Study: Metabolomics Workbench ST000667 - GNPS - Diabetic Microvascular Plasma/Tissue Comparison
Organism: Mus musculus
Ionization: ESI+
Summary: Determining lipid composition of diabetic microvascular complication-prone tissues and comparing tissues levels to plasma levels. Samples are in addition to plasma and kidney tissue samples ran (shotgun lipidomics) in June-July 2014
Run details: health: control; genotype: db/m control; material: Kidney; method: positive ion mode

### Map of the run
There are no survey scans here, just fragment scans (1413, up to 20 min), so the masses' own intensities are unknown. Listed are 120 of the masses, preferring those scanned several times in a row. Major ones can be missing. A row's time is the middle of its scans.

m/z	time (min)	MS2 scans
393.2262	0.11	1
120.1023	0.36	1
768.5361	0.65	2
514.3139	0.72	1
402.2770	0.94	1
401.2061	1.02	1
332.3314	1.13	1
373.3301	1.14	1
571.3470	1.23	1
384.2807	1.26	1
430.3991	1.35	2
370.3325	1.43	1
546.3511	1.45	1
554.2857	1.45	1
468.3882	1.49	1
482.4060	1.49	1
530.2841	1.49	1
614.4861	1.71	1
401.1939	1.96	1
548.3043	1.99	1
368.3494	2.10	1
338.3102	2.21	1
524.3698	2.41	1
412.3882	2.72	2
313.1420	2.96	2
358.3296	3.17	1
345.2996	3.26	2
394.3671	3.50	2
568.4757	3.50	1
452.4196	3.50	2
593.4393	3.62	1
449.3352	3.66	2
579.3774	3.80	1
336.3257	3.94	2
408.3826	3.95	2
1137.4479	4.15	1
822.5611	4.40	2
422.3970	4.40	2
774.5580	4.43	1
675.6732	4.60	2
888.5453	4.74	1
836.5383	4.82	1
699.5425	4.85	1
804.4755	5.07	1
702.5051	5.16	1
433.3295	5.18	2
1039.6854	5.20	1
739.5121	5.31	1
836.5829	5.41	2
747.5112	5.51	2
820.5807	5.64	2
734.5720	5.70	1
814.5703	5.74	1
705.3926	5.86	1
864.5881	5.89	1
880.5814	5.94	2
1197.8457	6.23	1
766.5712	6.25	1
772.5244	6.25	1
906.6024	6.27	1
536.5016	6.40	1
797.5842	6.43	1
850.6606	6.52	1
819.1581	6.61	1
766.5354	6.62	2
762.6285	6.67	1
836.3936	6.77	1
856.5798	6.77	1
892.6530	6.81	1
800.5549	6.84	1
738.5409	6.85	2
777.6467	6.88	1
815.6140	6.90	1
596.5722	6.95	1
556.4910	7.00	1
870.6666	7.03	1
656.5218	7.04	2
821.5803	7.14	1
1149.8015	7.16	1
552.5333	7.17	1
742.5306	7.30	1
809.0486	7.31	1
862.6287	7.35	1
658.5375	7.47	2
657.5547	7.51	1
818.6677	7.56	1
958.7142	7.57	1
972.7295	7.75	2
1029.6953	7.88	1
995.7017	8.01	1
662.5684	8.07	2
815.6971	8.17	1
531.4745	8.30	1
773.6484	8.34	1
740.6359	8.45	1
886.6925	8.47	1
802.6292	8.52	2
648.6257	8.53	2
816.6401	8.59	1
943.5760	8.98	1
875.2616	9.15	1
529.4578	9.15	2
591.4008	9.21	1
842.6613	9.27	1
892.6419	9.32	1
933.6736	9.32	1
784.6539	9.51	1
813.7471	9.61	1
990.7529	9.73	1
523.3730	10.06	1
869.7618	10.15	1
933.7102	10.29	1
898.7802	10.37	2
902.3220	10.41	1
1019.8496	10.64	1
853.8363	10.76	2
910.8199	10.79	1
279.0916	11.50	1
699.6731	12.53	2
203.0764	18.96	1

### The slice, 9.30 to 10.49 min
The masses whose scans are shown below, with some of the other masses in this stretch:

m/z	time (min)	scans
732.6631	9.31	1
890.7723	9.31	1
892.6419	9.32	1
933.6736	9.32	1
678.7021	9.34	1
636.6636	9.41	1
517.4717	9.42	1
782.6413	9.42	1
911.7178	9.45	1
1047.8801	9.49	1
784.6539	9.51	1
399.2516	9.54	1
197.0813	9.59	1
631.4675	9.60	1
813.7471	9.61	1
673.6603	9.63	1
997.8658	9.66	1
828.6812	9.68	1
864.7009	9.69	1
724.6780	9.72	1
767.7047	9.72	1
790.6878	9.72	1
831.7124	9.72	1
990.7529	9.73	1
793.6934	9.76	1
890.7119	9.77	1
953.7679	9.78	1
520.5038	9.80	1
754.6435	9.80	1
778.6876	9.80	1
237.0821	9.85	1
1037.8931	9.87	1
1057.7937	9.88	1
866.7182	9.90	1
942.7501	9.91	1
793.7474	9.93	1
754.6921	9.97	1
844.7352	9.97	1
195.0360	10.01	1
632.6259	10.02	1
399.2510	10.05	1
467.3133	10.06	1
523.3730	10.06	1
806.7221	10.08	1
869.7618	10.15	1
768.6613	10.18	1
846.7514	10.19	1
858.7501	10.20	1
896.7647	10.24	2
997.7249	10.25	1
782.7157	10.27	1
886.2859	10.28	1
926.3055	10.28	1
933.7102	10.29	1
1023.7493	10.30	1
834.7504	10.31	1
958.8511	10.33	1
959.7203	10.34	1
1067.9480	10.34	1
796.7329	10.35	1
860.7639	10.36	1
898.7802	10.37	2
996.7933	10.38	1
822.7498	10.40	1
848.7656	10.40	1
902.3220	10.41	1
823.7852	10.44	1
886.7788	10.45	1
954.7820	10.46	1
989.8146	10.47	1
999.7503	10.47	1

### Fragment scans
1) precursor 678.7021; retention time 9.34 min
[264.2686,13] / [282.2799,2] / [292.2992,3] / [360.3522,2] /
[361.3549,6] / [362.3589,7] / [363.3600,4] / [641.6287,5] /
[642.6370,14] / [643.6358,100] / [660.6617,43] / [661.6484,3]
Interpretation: Reads as inorganic or metal-containing ion. Confidence 0.80.

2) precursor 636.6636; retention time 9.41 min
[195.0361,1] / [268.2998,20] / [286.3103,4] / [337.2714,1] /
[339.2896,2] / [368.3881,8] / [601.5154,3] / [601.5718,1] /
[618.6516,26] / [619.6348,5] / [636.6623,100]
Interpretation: Tentatively N-[(2S,3R)-3-hydroxyoctadecan-2-yl]tetracosanamide, CCCCCCCCCCCCCCCCCCCCCCCC(=O)NC(C)C(O)CCCCCCCCCCCCCCC or a related isomer (C42H85NO2, [M+H]+). Confidence 0.53.
Fragment ions:
- 636.6623: C42H86NO2+ (precursor)
- 618.6516: C42H84NO+
- 368.3881: C24H50NO+
- 286.3103: C18H40NO+
- 268.2998: C18H38N+

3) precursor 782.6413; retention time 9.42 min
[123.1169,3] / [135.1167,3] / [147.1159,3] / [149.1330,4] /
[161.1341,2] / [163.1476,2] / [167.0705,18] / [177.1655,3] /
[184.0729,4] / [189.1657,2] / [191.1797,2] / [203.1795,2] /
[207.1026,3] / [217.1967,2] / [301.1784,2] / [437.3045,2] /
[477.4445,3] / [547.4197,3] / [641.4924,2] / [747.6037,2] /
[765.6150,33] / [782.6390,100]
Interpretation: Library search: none. No formula scored well. Small ions: 163.1476 C12H19+, 149.1330 C11H17+, 135.1167 C10H15+, 123.1169 C9H15+.

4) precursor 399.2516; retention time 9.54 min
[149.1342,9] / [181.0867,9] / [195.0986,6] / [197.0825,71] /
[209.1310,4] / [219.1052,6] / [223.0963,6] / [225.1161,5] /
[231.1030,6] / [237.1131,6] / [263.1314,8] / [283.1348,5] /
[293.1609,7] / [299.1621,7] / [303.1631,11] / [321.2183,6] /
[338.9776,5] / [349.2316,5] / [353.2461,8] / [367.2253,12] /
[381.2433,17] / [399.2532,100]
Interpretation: Composition C25H35O4+; not identified further.

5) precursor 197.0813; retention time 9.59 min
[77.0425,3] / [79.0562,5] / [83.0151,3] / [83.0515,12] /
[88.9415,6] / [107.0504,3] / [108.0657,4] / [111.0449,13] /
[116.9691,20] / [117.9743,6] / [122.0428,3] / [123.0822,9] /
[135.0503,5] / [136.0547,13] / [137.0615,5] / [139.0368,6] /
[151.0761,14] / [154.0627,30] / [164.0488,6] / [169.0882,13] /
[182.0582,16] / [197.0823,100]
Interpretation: Ion formula probably C10H13O4+. This spectrum alone may not be enough to confirm it.

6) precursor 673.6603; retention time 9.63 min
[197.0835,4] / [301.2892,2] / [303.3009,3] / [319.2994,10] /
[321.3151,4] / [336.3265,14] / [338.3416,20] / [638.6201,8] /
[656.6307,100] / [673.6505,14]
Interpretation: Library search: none. Formula candidates: C44H85N2O2+, score 0.75. Assuming C44H85N2O2+: fragments: 656.6307 C44H82NO2+, 638.6201 C44H80NO+, 338.3416 C22H44NO+, 336.3265 C22H42NO+, 319.2994 C22H39O+.

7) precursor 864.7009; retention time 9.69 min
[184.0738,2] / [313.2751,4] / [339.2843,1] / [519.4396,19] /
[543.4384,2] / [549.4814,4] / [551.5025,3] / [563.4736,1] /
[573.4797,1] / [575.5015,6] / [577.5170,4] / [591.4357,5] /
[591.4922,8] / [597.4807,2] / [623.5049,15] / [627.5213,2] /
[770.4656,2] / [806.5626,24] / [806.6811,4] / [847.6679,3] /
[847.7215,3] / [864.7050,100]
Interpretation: Ion formula probably C53H95NNaO6+. This ion alone may not settle the call. Confidence 0.74.
Fragment ions:
- 864.7050: C53H95NNaO6+ (precursor)
- 591.4357: C37H60NaO4+
- 313.2751: C19H37O3+

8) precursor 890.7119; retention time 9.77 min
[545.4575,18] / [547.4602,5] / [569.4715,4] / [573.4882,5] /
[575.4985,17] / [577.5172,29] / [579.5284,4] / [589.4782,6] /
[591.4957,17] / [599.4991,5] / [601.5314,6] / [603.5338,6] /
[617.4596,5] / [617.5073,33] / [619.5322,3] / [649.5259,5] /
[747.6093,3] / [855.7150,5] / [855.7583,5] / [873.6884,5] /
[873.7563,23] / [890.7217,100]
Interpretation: Composition C57H96NO6+; not identified further.

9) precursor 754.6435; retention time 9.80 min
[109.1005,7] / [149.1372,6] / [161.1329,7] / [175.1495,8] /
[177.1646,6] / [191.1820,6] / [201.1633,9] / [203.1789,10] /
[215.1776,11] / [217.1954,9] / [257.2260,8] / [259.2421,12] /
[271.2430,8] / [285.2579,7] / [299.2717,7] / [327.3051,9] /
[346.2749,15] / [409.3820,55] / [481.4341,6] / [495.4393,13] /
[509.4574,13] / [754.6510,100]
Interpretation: Ion formula probably C52H84NO2+. Confidence 0.56.
Fragment ions:
- 754.6510: C52H84NO2+ (precursor)
- 509.4574: C35H59NO+•
- 409.3820: C30H49+
- 346.2749: C22H36NO2+
- 327.3051: C24H39+
- 285.2579: C21H33+
- 271.2430: C20H31+
- 259.2421: C19H31+
- 257.2260: C19H29+
- 217.1954: C16H25+
- 203.1789: C15H23+
- 201.1633: C15H21+
- 177.1646: C13H21+
- 161.1329: C12H17+
- 109.1005: C8H13+

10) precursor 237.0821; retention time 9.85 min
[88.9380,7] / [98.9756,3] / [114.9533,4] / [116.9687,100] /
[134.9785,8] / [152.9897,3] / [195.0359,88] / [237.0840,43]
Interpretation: Reads as inorganic or metal-containing ion. Confidence 0.93.

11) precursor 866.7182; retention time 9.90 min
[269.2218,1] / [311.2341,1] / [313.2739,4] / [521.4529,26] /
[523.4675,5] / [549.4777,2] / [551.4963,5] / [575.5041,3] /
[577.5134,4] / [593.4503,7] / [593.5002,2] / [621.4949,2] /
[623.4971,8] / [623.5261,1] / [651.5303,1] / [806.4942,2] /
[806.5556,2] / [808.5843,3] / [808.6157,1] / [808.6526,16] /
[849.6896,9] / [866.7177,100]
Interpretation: Composition C55H96NO6+; not identified further. A better scan would help confirm this.

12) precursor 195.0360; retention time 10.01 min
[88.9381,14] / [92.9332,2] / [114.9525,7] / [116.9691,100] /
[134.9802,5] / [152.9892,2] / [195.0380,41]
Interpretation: Reads as inorganic or metal-containing ion. Confidence 0.80.

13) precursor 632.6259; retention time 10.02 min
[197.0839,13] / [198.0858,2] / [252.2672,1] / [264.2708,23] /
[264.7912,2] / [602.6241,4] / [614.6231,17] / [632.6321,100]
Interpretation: Composition C42H82NO2+; not identified further.

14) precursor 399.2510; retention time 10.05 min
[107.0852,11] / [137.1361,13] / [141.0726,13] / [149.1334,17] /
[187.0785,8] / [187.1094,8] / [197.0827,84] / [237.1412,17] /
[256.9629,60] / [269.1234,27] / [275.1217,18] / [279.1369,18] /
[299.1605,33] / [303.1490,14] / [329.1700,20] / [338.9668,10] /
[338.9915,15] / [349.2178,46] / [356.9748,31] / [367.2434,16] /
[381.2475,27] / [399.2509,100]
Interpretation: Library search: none. No formula scored well. Small ions: 149.1334 C11H17+, 107.0852 C8H11+.

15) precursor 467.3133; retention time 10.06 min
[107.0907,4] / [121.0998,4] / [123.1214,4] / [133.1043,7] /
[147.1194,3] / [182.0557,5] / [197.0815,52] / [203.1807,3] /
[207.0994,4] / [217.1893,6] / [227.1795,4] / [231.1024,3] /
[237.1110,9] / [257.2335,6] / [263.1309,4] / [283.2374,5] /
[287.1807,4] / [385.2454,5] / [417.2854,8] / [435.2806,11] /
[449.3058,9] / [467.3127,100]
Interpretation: Ion formula probably C30H43O4+. Confidence 0.54.
Fragment ions:
- 467.3127: C30H43O4+ (precursor)
- 449.3058: C30H41O3+
- 237.1110: C13H17O4+
- 231.1024: C14H15O3+
- 227.1795: C17H23+
- 203.1807: C15H23+
- 197.0815: C10H13O4+

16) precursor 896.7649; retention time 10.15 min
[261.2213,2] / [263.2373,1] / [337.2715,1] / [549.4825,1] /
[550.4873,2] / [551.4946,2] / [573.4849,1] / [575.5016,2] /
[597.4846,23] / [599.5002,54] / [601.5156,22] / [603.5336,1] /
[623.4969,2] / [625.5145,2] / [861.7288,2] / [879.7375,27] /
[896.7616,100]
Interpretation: The ion is best explained as C57H102NO6+.
Fragment ions:
- 896.7616: C57H102NO6+ (precursor)
- 861.7288: C57H97O5+
- 599.5002: C39H67O4+
- 597.4846: C39H65O4+

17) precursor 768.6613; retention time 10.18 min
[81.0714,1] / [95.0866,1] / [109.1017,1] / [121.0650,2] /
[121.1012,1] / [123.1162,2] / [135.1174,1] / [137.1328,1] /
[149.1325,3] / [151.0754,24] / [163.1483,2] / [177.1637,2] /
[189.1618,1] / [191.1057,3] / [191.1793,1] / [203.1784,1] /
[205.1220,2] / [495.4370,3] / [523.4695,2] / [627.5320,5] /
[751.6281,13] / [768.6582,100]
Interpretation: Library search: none. No formula scored well. Small ions: 163.1483 C12H19+, 149.1325 C11H17+, 137.1328 C10H17+, 135.1174 C10H15+, 123.1162 C9H15+, 121.1012 C9H13+, 109.1017 C8H13+, 95.0866 C7H11+.

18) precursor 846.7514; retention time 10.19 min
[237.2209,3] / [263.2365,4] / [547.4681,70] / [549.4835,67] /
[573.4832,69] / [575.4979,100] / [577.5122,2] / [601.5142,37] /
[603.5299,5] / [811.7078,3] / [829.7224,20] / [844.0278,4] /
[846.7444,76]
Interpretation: [M+NH4]+ of TG 50:3, C53H96O6 (rule-based lipid annotation).
Fragment ions:
- 263.2365: C18H31O+

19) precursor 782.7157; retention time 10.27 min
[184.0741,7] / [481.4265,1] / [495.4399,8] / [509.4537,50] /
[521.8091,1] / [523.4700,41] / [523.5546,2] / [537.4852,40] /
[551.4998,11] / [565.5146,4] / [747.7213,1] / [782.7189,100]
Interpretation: Lipid: TG 45:0 (C48H92O6, [M+NH4]+).
Fragment ions:
- 782.7189: C48H96NO6+ (precursor)
- 537.4852: C34H65O4+
- 523.4700: C33H63O4+
- 509.4537: C32H61O4+
- 495.4399: C31H59O4+

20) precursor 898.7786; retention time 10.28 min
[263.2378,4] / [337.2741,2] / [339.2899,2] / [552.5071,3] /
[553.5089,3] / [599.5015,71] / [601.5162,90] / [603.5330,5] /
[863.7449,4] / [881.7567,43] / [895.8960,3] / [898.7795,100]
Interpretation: [M+NH4]+ of TG 54:5, C57H100O6 (rule-based lipid annotation).
Fragment ions:
- 898.7795: C57H104NO6+ (precursor)
- 881.7567: C57H101O6+
- 863.7449: C57H99O5+
- 603.5330: C39H71O4+
- 601.5162: C39H69O4+
- 599.5015: C39H67O4+
- 263.2378: C18H31O+

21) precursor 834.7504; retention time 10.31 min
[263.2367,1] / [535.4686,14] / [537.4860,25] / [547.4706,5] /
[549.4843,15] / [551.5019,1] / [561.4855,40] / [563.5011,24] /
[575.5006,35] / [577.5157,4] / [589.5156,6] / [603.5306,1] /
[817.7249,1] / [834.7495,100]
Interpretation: [M+NH4]+ of TG 49:2, C52H96O6 (rule-based lipid annotation).
Fragment ions:
- 834.7495: C52H100NO6+ (precursor)
- 575.5006: C37H67O4+
- 563.5011: C36H67O4+
- 561.4855: C36H65O4+
- 547.4706: C35H63O4+
- 537.4860: C34H65O4+

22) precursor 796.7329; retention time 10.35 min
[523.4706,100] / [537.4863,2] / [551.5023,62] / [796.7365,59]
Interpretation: triacylglycerol; TG 46:0; C49H94O6; [M+NH4]+.
Fragment ions:
- 796.7365: C49H98NO6+ (precursor)
- 551.5023: C35H67O4+
- 523.4706: C33H63O4+

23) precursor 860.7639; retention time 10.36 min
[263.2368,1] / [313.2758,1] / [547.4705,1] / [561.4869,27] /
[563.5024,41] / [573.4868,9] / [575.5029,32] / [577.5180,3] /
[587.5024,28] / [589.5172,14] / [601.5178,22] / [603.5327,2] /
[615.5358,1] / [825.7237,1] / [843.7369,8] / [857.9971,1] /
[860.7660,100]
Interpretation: Level 3: TG 51:3 | C54H98O6 | [M+NH4]+.
Fragment ions:
- 860.7660: C54H102NO6+ (precursor)
- 603.5327: C39H71O4+
- 601.5178: C39H69O4+
- 589.5172: C38H69O4+
- 587.5024: C38H67O4+
- 577.5180: C37H69O4+
- 575.5029: C37H67O4+
- 573.4868: C37H65O4+
- 563.5024: C36H67O4+
- 561.4869: C36H65O4+

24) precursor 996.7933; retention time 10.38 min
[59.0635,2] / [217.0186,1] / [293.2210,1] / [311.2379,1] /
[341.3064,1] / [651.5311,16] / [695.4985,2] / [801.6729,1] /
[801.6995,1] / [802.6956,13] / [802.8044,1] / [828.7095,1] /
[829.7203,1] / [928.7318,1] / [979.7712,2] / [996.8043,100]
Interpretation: Composition C65H106NO6+; not identified further.

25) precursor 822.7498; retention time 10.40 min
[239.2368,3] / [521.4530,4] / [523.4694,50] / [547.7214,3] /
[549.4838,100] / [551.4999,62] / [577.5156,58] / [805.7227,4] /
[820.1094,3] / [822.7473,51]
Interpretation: Lipid: TG 48:1 (C51H96O6, [M+NH4]+).
Fragment ions:
- 822.7473: C51H100NO6+ (precursor)
- 523.4694: C33H63O4+

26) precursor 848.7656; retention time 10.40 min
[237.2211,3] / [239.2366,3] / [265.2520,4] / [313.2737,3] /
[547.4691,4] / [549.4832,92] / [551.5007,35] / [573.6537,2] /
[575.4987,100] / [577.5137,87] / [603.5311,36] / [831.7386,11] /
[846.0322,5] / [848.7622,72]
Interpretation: Level 3: TG 50:2 | C53H98O6 | [M+NH4]+.
Fragment ions:
- 848.7622: C53H102NO6+ (precursor)
- 551.5007: C35H67O4+
- 265.2520: C18H33O+

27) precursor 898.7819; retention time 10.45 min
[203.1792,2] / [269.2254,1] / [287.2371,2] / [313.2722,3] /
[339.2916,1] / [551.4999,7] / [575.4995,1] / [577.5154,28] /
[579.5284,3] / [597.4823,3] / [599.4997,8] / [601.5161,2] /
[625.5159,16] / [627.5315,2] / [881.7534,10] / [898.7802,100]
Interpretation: Level 3: TG 54:5 | C57H100O6 | [M+NH4]+. Only the total of carbons and double bonds is known.
Fragment ions:
- 898.7802: C57H104NO6+ (precursor)
- 627.5315: C41H71O4+
- 625.5159: C41H69O4+
- 601.5161: C39H69O4+
- 339.2916: C21H39O3+
- 313.2722: C19H37O3+
- 287.2371: C20H31O+
- 269.2254: C20H29+
- 203.1792: C15H23+

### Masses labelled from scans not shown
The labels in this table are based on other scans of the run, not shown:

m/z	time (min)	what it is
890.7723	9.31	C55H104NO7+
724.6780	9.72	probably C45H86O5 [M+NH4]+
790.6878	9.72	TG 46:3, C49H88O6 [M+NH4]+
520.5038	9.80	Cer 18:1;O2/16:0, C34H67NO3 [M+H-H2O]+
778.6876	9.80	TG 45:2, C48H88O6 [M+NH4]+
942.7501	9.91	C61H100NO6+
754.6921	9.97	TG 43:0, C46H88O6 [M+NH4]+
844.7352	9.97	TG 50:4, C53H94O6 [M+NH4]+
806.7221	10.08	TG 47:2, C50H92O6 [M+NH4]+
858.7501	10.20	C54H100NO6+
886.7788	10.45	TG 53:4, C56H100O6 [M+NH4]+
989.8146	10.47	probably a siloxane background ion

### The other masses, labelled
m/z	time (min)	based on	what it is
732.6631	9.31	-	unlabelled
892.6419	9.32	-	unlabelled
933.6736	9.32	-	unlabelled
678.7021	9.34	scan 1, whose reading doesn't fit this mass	unlabelled
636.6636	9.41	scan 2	tentatively N-[(2S,3R)-3-hydroxyoctadecan-2-yl]tetracosanamide or an isomer, C42H85NO2 [M+H]+
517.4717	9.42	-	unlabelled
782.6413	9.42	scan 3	unlabelled
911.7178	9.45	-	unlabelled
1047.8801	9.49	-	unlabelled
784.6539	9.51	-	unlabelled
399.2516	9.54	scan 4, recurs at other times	probably C25H35O4+ (perhaps background, or a peak's tail)
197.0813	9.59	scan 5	tentatively C10H13O4+
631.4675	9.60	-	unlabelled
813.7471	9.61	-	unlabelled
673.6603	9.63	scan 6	unlabelled
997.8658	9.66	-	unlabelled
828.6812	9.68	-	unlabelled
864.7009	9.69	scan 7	tentatively C53H95NNaO6+
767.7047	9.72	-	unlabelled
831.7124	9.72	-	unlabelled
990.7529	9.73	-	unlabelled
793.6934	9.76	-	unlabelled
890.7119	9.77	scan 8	probably C57H96NO6+
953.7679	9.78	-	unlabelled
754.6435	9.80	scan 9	tentatively C52H84NO2+
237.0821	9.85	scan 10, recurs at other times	probably an inorganic or metal-containing ion (perhaps background, or a peak's tail)
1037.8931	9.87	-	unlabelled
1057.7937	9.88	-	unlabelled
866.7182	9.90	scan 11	probably C55H96NO6+
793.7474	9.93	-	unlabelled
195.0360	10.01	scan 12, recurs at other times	probably an inorganic or metal-containing ion (perhaps background, or a peak's tail)
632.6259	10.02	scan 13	probably C42H82NO2+
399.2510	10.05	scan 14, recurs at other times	unlabelled (perhaps background, or a peak's tail)
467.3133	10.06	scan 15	tentatively C30H43O4+
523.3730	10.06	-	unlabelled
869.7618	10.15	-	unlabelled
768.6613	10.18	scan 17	unlabelled
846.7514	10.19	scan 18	TG 50:3, C53H96O6 [M+NH4]+
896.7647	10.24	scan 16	C57H102NO6+
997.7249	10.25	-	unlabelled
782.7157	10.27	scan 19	TG 45:0, C48H92O6 [M+NH4]+
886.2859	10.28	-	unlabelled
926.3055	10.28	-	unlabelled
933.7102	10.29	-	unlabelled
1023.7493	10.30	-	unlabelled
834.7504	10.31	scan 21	TG 49:2, C52H96O6 [M+NH4]+
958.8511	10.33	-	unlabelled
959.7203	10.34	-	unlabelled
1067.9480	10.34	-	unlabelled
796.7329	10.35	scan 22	TG 46:0, C49H94O6 [M+NH4]+
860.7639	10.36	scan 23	TG 51:3, C54H98O6 [M+NH4]+
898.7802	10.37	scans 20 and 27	TG 54:5, C57H100O6 [M+NH4]+
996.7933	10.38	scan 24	probably C65H106NO6+
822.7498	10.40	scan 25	TG 48:1, C51H96O6 [M+NH4]+
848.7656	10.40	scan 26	TG 50:2, C53H98O6 [M+NH4]+
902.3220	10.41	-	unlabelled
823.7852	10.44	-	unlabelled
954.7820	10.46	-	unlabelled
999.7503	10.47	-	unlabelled